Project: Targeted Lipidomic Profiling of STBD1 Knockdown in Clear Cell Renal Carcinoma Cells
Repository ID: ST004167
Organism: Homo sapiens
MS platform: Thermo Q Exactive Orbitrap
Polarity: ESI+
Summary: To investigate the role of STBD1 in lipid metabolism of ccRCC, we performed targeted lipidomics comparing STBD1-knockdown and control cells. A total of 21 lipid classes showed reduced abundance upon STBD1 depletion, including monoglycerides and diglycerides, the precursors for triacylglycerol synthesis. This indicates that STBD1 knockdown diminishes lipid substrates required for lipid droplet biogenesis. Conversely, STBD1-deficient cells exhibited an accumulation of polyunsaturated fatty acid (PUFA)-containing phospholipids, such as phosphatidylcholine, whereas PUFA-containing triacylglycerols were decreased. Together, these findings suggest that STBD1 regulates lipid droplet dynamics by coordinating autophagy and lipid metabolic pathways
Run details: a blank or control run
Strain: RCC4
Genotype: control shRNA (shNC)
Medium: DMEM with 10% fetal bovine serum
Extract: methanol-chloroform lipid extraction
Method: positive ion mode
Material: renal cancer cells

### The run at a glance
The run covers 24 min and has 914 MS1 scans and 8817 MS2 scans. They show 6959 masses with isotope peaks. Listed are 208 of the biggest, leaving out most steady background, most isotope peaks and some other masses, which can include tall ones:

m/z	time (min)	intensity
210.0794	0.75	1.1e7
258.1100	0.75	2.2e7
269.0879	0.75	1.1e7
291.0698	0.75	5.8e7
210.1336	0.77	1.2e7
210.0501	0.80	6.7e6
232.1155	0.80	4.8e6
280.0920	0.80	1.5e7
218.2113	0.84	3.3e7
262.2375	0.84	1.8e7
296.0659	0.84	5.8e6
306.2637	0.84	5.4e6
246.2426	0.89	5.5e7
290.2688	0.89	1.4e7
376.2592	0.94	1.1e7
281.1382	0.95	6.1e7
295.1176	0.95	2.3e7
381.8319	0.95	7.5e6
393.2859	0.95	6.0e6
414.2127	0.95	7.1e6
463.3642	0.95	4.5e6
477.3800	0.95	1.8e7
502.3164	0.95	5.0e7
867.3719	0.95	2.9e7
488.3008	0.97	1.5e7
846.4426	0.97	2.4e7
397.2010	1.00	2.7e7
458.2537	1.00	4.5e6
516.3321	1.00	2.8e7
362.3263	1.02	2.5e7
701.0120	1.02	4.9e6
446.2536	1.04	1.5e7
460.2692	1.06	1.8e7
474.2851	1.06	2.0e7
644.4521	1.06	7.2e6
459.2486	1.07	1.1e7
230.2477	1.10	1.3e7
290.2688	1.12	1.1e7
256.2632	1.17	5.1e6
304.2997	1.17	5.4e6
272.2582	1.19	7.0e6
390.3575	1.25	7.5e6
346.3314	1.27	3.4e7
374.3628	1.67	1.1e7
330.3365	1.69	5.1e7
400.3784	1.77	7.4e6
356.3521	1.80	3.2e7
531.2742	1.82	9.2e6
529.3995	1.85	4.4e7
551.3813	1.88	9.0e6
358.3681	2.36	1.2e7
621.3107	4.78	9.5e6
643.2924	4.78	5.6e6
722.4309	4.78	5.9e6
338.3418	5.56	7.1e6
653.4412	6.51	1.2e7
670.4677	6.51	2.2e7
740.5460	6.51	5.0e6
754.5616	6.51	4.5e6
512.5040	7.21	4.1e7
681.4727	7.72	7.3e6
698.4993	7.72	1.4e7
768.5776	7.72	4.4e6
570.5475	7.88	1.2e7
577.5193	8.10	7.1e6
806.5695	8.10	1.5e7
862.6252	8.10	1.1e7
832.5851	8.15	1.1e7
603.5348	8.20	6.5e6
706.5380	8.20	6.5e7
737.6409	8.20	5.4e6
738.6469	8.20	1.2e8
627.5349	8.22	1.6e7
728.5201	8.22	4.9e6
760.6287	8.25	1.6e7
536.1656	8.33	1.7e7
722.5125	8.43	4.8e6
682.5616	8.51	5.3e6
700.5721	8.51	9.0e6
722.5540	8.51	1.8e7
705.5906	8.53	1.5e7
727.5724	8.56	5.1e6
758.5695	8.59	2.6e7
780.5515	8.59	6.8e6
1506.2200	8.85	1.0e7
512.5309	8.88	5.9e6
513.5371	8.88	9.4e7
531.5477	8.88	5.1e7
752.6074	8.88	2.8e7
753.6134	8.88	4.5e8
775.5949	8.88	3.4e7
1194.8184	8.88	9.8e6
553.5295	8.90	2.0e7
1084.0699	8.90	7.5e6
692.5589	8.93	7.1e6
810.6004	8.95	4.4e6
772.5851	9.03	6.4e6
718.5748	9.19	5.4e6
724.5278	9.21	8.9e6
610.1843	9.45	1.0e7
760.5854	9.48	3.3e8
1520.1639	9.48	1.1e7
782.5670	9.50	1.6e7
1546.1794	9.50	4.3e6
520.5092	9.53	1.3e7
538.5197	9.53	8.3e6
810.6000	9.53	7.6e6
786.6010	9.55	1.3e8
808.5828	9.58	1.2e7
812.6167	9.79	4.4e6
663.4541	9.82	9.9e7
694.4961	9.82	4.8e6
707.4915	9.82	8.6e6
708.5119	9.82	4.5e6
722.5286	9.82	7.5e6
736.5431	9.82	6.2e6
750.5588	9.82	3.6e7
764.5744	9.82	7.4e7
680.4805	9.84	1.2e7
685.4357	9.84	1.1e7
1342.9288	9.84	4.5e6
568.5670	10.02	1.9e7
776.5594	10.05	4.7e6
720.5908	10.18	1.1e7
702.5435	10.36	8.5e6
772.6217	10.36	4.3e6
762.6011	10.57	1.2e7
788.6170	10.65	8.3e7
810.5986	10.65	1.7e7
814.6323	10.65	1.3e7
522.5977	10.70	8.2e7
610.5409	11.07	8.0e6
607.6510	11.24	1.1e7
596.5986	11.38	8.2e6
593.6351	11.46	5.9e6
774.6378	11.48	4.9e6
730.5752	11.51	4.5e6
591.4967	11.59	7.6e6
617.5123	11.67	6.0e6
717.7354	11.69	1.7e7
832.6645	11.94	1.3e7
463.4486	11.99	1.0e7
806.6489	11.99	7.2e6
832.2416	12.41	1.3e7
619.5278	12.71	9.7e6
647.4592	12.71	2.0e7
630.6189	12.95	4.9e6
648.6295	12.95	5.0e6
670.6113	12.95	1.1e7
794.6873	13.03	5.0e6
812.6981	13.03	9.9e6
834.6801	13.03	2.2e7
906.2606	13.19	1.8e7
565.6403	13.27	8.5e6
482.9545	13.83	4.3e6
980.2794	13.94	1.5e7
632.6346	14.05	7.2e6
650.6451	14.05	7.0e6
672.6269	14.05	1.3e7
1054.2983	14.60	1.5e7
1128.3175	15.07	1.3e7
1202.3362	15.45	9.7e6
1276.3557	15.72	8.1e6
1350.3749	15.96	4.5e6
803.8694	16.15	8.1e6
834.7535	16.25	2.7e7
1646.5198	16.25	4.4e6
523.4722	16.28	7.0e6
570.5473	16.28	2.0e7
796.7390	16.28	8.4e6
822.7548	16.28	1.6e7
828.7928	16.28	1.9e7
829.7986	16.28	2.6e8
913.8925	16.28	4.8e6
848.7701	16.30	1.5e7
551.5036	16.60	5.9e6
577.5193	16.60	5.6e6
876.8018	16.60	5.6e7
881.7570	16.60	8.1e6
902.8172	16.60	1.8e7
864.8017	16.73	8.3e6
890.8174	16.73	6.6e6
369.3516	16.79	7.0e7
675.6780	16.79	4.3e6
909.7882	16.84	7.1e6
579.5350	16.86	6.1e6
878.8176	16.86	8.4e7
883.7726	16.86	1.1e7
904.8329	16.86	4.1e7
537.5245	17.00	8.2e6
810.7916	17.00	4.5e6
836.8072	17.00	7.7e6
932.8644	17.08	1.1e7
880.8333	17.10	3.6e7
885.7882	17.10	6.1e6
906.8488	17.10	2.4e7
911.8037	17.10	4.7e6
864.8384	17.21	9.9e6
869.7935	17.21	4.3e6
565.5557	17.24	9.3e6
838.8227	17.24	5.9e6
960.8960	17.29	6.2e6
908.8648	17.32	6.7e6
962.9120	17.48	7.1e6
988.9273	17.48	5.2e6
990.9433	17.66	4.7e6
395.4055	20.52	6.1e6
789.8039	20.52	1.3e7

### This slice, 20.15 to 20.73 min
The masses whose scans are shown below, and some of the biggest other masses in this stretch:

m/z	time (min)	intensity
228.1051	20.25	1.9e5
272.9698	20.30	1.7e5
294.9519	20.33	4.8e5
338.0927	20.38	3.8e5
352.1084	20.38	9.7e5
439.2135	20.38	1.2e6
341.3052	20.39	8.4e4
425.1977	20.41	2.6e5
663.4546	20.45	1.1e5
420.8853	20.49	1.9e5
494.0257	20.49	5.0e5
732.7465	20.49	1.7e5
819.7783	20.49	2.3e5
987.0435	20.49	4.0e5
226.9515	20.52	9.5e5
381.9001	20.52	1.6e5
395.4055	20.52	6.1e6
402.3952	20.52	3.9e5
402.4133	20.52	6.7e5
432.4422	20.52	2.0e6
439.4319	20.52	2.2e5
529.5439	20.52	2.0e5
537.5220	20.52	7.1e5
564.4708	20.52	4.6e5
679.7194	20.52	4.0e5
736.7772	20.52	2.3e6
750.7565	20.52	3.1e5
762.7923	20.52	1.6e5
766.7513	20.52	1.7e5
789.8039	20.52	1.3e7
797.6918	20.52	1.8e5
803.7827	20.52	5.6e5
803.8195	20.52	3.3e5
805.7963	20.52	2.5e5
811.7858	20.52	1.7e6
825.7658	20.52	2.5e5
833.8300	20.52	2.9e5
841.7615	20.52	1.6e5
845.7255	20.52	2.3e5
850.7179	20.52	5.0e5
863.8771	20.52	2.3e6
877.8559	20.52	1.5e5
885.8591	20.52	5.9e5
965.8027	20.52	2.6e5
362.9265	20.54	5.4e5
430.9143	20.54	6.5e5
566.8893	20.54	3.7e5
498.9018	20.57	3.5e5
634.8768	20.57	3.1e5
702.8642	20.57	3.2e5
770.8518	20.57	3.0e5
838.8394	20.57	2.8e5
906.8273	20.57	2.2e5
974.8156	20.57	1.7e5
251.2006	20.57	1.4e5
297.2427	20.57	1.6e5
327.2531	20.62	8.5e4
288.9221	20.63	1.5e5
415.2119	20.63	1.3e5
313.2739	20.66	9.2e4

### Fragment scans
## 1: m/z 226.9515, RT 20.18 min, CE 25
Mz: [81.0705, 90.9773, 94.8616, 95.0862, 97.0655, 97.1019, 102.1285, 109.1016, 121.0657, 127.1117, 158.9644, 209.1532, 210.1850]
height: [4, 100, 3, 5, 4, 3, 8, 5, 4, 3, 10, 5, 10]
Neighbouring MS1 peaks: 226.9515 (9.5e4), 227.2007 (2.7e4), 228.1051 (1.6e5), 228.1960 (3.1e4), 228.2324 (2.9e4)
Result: Reads as salt cluster ion. Confidence 0.97.

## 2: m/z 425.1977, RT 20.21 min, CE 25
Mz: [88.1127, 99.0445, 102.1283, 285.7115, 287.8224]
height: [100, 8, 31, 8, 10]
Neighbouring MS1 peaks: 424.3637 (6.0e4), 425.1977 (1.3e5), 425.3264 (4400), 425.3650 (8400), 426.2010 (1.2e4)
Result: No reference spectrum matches. Candidate ion formulas, none certain: C26H25N4O2+ 0.47. Small ions: 102.1283 C6H16N+, 99.0445 C5H7O2+, 88.1127 C5H14N+.

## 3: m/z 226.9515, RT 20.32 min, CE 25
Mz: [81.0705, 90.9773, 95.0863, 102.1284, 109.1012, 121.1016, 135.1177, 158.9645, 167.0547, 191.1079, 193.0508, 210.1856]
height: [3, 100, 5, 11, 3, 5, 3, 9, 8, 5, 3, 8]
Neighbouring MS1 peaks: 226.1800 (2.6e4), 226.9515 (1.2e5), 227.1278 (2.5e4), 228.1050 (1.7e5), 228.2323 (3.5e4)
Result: Reads as salt cluster ion. Confidence 0.97.

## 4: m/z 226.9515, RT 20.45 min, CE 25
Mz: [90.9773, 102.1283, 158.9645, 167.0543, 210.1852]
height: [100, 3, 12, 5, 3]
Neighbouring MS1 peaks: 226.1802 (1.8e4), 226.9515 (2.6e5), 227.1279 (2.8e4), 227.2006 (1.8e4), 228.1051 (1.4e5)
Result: Reads as salt cluster ion. Confidence 0.97.

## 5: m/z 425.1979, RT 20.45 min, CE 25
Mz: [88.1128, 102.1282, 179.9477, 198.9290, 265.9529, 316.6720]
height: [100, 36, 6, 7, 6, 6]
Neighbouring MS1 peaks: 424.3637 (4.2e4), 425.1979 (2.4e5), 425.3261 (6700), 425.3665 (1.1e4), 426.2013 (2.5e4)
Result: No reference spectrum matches. Candidate ion formulas, none certain: C26H25N4O2+ 0.18. Small ions: 102.1282 C6H16N+, 88.1128 C5H14N+.

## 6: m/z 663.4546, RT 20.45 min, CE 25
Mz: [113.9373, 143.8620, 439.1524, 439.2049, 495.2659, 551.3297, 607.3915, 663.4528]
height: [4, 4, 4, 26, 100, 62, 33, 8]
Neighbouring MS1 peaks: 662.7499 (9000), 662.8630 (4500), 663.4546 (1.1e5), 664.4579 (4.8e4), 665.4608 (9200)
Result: [M+H]+ of C42H63O4P, probably Tris(2,4-di-tert-butylphenyl)phosphate, CC(C)(C)c1ccc(OP(=O)(Oc2ccc(C(C)(C)C)cc2C(C)(C)C)Oc2ccc(C(C)(C)C)cc2C(C)(C)C)c(C(C)(C)C)c1.

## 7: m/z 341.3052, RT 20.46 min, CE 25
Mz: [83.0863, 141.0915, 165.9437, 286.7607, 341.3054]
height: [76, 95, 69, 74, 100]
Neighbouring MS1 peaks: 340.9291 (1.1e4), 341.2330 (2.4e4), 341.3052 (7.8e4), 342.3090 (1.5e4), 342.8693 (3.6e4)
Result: Composition C21H41O3+; not identified further. Confidence 0.92.
Annotated peaks: 341.3054 = precursor | 141.0915 = C8H13O2+ | 83.0863 = C6H11+

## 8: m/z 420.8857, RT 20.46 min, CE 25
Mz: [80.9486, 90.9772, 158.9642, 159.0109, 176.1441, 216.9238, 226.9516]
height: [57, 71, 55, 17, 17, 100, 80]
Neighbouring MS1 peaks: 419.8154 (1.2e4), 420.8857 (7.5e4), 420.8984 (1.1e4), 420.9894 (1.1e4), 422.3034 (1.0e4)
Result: Reads as inorganic or metal-containing ion. Confidence 0.80.

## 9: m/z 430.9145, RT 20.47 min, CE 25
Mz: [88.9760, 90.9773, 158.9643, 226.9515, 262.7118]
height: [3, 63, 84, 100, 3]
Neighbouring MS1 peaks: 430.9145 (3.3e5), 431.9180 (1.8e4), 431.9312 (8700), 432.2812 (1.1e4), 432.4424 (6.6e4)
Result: Reads as salt cluster ion. Confidence 0.80.

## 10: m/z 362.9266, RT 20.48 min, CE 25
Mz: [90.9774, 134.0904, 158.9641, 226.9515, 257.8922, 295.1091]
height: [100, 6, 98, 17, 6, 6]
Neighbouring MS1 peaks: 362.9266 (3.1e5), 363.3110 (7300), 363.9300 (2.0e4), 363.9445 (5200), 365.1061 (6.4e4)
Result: Reads as salt cluster ion. Confidence 0.94.

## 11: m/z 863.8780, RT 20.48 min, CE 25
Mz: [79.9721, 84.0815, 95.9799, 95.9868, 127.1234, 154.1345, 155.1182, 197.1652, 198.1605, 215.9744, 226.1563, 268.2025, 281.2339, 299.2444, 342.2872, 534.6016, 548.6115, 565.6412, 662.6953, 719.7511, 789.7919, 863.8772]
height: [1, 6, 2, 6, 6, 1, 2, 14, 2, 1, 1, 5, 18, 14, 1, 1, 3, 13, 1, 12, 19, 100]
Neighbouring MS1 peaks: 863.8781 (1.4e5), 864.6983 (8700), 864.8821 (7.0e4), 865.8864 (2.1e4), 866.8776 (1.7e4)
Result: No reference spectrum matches. No formula scored well. Small ions: 155.1182 C8H15N2O+, 127.1234 C7H15N2+, 84.0815 C5H10N+.

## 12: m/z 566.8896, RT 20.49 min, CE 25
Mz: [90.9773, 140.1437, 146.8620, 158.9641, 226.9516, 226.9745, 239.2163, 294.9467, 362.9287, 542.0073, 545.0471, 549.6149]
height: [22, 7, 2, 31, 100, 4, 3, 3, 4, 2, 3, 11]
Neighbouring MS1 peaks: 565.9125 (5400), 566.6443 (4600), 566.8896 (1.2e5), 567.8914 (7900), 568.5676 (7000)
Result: Reads as salt cluster ion. Confidence 0.80.

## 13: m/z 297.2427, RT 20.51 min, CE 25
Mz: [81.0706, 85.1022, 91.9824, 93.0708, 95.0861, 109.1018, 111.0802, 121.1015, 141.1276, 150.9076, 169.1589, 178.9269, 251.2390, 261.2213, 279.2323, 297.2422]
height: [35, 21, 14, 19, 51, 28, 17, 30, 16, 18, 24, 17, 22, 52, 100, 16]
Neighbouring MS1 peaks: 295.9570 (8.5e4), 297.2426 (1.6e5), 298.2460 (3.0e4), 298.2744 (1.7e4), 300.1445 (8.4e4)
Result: Composition C18H33O3+; not identified further. Confidence 1.00.
Annotated peaks: 297.2422 = precursor | 279.2323 = C18H31O2+ (loss of H2O) | 251.2390 = C17H31O+ (loss of CH2O2) | 169.1589 = C11H21O+ (loss of C7H12O2) | 141.1276 = C9H17O+ (loss of C9H16O2) | 121.1015 = C9H13+ (loss of C9H20O3) | 111.0802 = C7H11O+ (loss of C11H22O2) | 109.1018 = C8H13+ (loss of C10H20O3) | 95.0861 = C7H11+ | 93.0708 = C7H9+ | 85.1022 = C6H13+ | 81.0706 = C6H9+

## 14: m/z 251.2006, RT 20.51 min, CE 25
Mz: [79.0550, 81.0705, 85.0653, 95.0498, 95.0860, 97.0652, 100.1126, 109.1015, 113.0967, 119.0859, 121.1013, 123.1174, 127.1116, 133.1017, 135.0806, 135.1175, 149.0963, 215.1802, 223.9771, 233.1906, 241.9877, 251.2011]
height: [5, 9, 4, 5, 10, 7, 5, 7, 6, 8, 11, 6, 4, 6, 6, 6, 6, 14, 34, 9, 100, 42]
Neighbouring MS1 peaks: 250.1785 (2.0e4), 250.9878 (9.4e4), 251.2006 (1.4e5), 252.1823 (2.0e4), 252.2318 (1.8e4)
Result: Composition C16H27O2+; not identified further.

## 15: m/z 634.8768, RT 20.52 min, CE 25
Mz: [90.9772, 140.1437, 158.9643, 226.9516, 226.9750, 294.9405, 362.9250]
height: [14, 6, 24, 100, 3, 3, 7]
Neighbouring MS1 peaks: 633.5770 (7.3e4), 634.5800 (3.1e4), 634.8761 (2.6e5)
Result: Reads as salt cluster ion. Confidence 0.80.

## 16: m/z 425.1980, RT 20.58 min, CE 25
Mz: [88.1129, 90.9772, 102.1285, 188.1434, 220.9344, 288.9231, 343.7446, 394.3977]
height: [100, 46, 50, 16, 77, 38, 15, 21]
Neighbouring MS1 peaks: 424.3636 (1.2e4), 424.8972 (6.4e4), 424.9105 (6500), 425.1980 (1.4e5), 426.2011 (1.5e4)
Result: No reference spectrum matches. No formula scored well. Small ions: 102.1285 C6H16N+, 88.1129 C5H14N+.

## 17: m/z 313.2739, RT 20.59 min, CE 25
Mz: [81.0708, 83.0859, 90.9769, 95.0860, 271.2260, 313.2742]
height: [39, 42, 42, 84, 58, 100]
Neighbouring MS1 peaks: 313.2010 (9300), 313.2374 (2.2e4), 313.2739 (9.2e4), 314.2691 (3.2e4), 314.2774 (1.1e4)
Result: Tentative composition C19H37O3+. This scan alone may not settle the call. Confidence 0.90.
Annotated peaks: 313.2742 = precursor | 95.0860 = C7H11+ | 83.0859 = C6H11+ | 81.0708 = C6H9+

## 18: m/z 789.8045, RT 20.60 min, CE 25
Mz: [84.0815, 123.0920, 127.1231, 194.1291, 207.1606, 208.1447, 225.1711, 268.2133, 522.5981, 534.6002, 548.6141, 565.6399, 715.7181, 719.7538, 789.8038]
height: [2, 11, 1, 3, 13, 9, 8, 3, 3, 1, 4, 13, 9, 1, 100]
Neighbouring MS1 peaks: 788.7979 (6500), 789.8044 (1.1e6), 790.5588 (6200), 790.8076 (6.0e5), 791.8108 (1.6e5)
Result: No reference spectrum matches. No formula scored well. Small ions: 127.1231 C7H15N2+, 123.0920 C7H11N2+, 84.0815 C5H10N+.

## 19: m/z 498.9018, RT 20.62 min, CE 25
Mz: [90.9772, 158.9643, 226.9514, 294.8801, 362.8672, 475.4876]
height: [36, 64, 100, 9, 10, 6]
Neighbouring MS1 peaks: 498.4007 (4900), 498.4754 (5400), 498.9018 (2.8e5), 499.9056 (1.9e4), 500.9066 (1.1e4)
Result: Reads as salt cluster ion. Confidence 0.96.

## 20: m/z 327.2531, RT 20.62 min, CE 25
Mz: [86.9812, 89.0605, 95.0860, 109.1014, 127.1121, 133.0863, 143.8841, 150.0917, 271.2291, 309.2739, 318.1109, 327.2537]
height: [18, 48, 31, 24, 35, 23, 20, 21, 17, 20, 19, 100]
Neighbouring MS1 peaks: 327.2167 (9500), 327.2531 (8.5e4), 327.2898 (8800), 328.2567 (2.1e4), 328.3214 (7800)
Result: Tentative composition C19H35O4+. Confidence 0.80.
Annotated peaks: 327.2537 = precursor | 271.2291 = C16H31O3+ (loss of C3H4O) | 127.1121 = C8H15O+ | 109.1014 = C8H13+ | 95.0860 = C7H11+

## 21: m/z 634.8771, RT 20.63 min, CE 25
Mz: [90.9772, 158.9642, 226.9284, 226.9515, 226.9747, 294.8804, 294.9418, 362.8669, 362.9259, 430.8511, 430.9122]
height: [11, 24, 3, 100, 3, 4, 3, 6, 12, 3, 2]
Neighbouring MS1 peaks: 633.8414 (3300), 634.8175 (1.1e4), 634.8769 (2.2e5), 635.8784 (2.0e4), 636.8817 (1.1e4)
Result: Reads as salt cluster ion. Confidence 0.80.

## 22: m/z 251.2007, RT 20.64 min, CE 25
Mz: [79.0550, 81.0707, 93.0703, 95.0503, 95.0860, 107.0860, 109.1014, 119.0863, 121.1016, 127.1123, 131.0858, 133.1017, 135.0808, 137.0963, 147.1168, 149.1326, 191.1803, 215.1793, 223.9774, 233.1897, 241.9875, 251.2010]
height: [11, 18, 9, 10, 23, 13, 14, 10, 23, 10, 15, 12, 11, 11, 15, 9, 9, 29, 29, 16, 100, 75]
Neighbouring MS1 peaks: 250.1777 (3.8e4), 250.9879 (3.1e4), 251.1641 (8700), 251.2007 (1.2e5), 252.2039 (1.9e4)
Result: Composition C16H27O2+; not identified further. Confidence 0.91.
Annotated peaks: 251.2010 = precursor | 191.1803 = C14H23+ (loss of C2H4O2) | 149.1326 = C11H17+ (loss of C5H10O2) | 147.1168 = C11H15+ (loss of C5H12O2) | 137.0963 = C9H13O+ (loss of C7H14O) | 135.0808 = C9H11O+ (loss of C7H16O) | 133.1017 = C10H13+ (loss of C6H14O2) | 131.0858 = C10H11+ | 127.1123 = C8H15O+ (loss of C8H12O) | 121.1016 = C9H13+ (loss of C7H14O2) | 119.0863 = C9H11+ (loss of C7H16O2) | 109.1014 = C8H13+ (loss of C8H14O2) | 107.0860 = C8H11+ (loss of C8H16O2) | 95.0860 = C7H11+ (loss of C9H16O2) | 95.0503 = C6H7O+ (loss of C10H20O) | 93.0703 = C7H9+ (loss of C9H18O2) | 81.0707 = C6H9+ (loss of C10H18O2) | 79.0550 = C6H7+ (loss of C10H20O2)

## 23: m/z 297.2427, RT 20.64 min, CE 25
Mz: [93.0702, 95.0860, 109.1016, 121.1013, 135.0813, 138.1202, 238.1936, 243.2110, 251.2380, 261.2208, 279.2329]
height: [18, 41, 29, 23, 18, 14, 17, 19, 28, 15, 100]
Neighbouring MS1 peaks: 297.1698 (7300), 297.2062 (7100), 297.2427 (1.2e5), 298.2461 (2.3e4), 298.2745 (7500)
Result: Composition C18H33O3+; not identified further. Confidence 1.00.
Annotated peaks: 279.2329 = C18H31O2+ (loss of H2O) | 251.2380 = C17H31O+ (loss of CH2O2) | 243.2110 = C18H27+ (loss of 3 H2O) | 135.0813 = C9H11O+ | 121.1013 = C9H13+ (loss of C9H20O3) | 109.1016 = C8H13+ (loss of C10H20O3) | 95.0860 = C7H11+ | 93.0702 = C7H9+

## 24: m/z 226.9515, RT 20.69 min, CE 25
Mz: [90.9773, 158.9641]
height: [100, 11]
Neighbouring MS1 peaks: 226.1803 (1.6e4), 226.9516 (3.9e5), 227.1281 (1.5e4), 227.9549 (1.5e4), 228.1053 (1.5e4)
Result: Reads as salt cluster ion. Confidence 0.97.

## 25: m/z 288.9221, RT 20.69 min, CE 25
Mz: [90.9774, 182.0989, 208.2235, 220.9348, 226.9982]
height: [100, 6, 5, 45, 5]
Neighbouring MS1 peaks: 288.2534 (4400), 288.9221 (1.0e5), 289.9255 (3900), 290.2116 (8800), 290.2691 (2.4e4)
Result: Reads as inorganic or metal-containing ion. Confidence 0.65.

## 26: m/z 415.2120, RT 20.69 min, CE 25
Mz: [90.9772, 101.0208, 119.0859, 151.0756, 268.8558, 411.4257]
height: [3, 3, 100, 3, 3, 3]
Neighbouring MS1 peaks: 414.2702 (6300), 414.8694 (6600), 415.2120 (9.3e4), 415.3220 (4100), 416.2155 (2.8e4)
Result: Tentative composition C24H31O6+. Confidence 0.65.
Structure candidates for C24H30O6 [M+H]+, most likely first: Dimethyldibenzylidene sorbitol, Cc1ccc(C2OC3COC(c4ccc(C)c(C)c4)OC3C(C(O)CO)O2)cc1C 23% | CCc1ccc(C2OC3COC(c4ccc(CC)cc4)OC3C(C(O)CO)O2)cc1 6% | other 71%
Annotated peaks: 119.0859 = C9H11+

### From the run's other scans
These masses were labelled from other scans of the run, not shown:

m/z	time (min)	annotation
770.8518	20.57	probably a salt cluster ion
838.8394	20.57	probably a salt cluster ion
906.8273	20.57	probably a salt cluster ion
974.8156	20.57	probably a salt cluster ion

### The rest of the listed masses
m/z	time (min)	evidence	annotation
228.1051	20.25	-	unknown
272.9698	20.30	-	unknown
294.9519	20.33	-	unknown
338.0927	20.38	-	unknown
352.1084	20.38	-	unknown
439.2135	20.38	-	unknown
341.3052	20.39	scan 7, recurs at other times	C21H41O3+ (perhaps background, or a peak's tail)
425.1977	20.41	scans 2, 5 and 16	unknown
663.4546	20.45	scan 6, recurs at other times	likely Tris(2,4-di-tert-butylphenyl)phosphate, C42H63O4P [M+H]+, usually a lab contaminant (perhaps background, or a peak's tail)
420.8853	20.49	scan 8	probably an inorganic or metal-containing ion
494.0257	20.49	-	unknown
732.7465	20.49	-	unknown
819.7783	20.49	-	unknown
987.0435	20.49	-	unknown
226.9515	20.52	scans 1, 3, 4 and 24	probably a salt cluster ion
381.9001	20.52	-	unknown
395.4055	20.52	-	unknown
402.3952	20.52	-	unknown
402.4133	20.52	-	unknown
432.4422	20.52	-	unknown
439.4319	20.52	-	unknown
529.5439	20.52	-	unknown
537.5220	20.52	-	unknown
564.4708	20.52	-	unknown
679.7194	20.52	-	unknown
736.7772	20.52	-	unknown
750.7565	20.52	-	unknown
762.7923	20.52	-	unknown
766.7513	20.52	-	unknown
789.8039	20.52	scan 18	unknown
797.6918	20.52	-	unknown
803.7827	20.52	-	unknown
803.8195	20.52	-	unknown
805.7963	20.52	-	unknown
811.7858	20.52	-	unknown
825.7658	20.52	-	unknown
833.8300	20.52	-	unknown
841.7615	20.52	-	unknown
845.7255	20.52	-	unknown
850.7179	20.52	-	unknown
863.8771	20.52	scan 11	unknown
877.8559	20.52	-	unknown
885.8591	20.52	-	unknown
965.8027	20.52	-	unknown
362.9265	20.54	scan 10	probably a salt cluster ion
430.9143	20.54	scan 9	probably a salt cluster ion
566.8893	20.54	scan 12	probably a salt cluster ion
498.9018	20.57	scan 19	probably a salt cluster ion
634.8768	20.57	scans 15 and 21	probably a salt cluster ion
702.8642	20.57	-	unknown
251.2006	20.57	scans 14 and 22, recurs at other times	probably C16H27O2+ (perhaps background, or a peak's tail)
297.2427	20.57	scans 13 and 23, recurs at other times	C18H33O3+ (perhaps background, or a peak's tail)
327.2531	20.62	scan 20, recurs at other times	tentatively C19H35O4+ (perhaps background, or a peak's tail)
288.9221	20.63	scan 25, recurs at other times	probably an inorganic or metal-containing ion (perhaps background, or a peak's tail)
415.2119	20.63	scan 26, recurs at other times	tentatively C24H31O6+ (perhaps background, or a peak's tail)
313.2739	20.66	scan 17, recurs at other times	tentatively C19H37O3+ (perhaps background, or a peak's tail)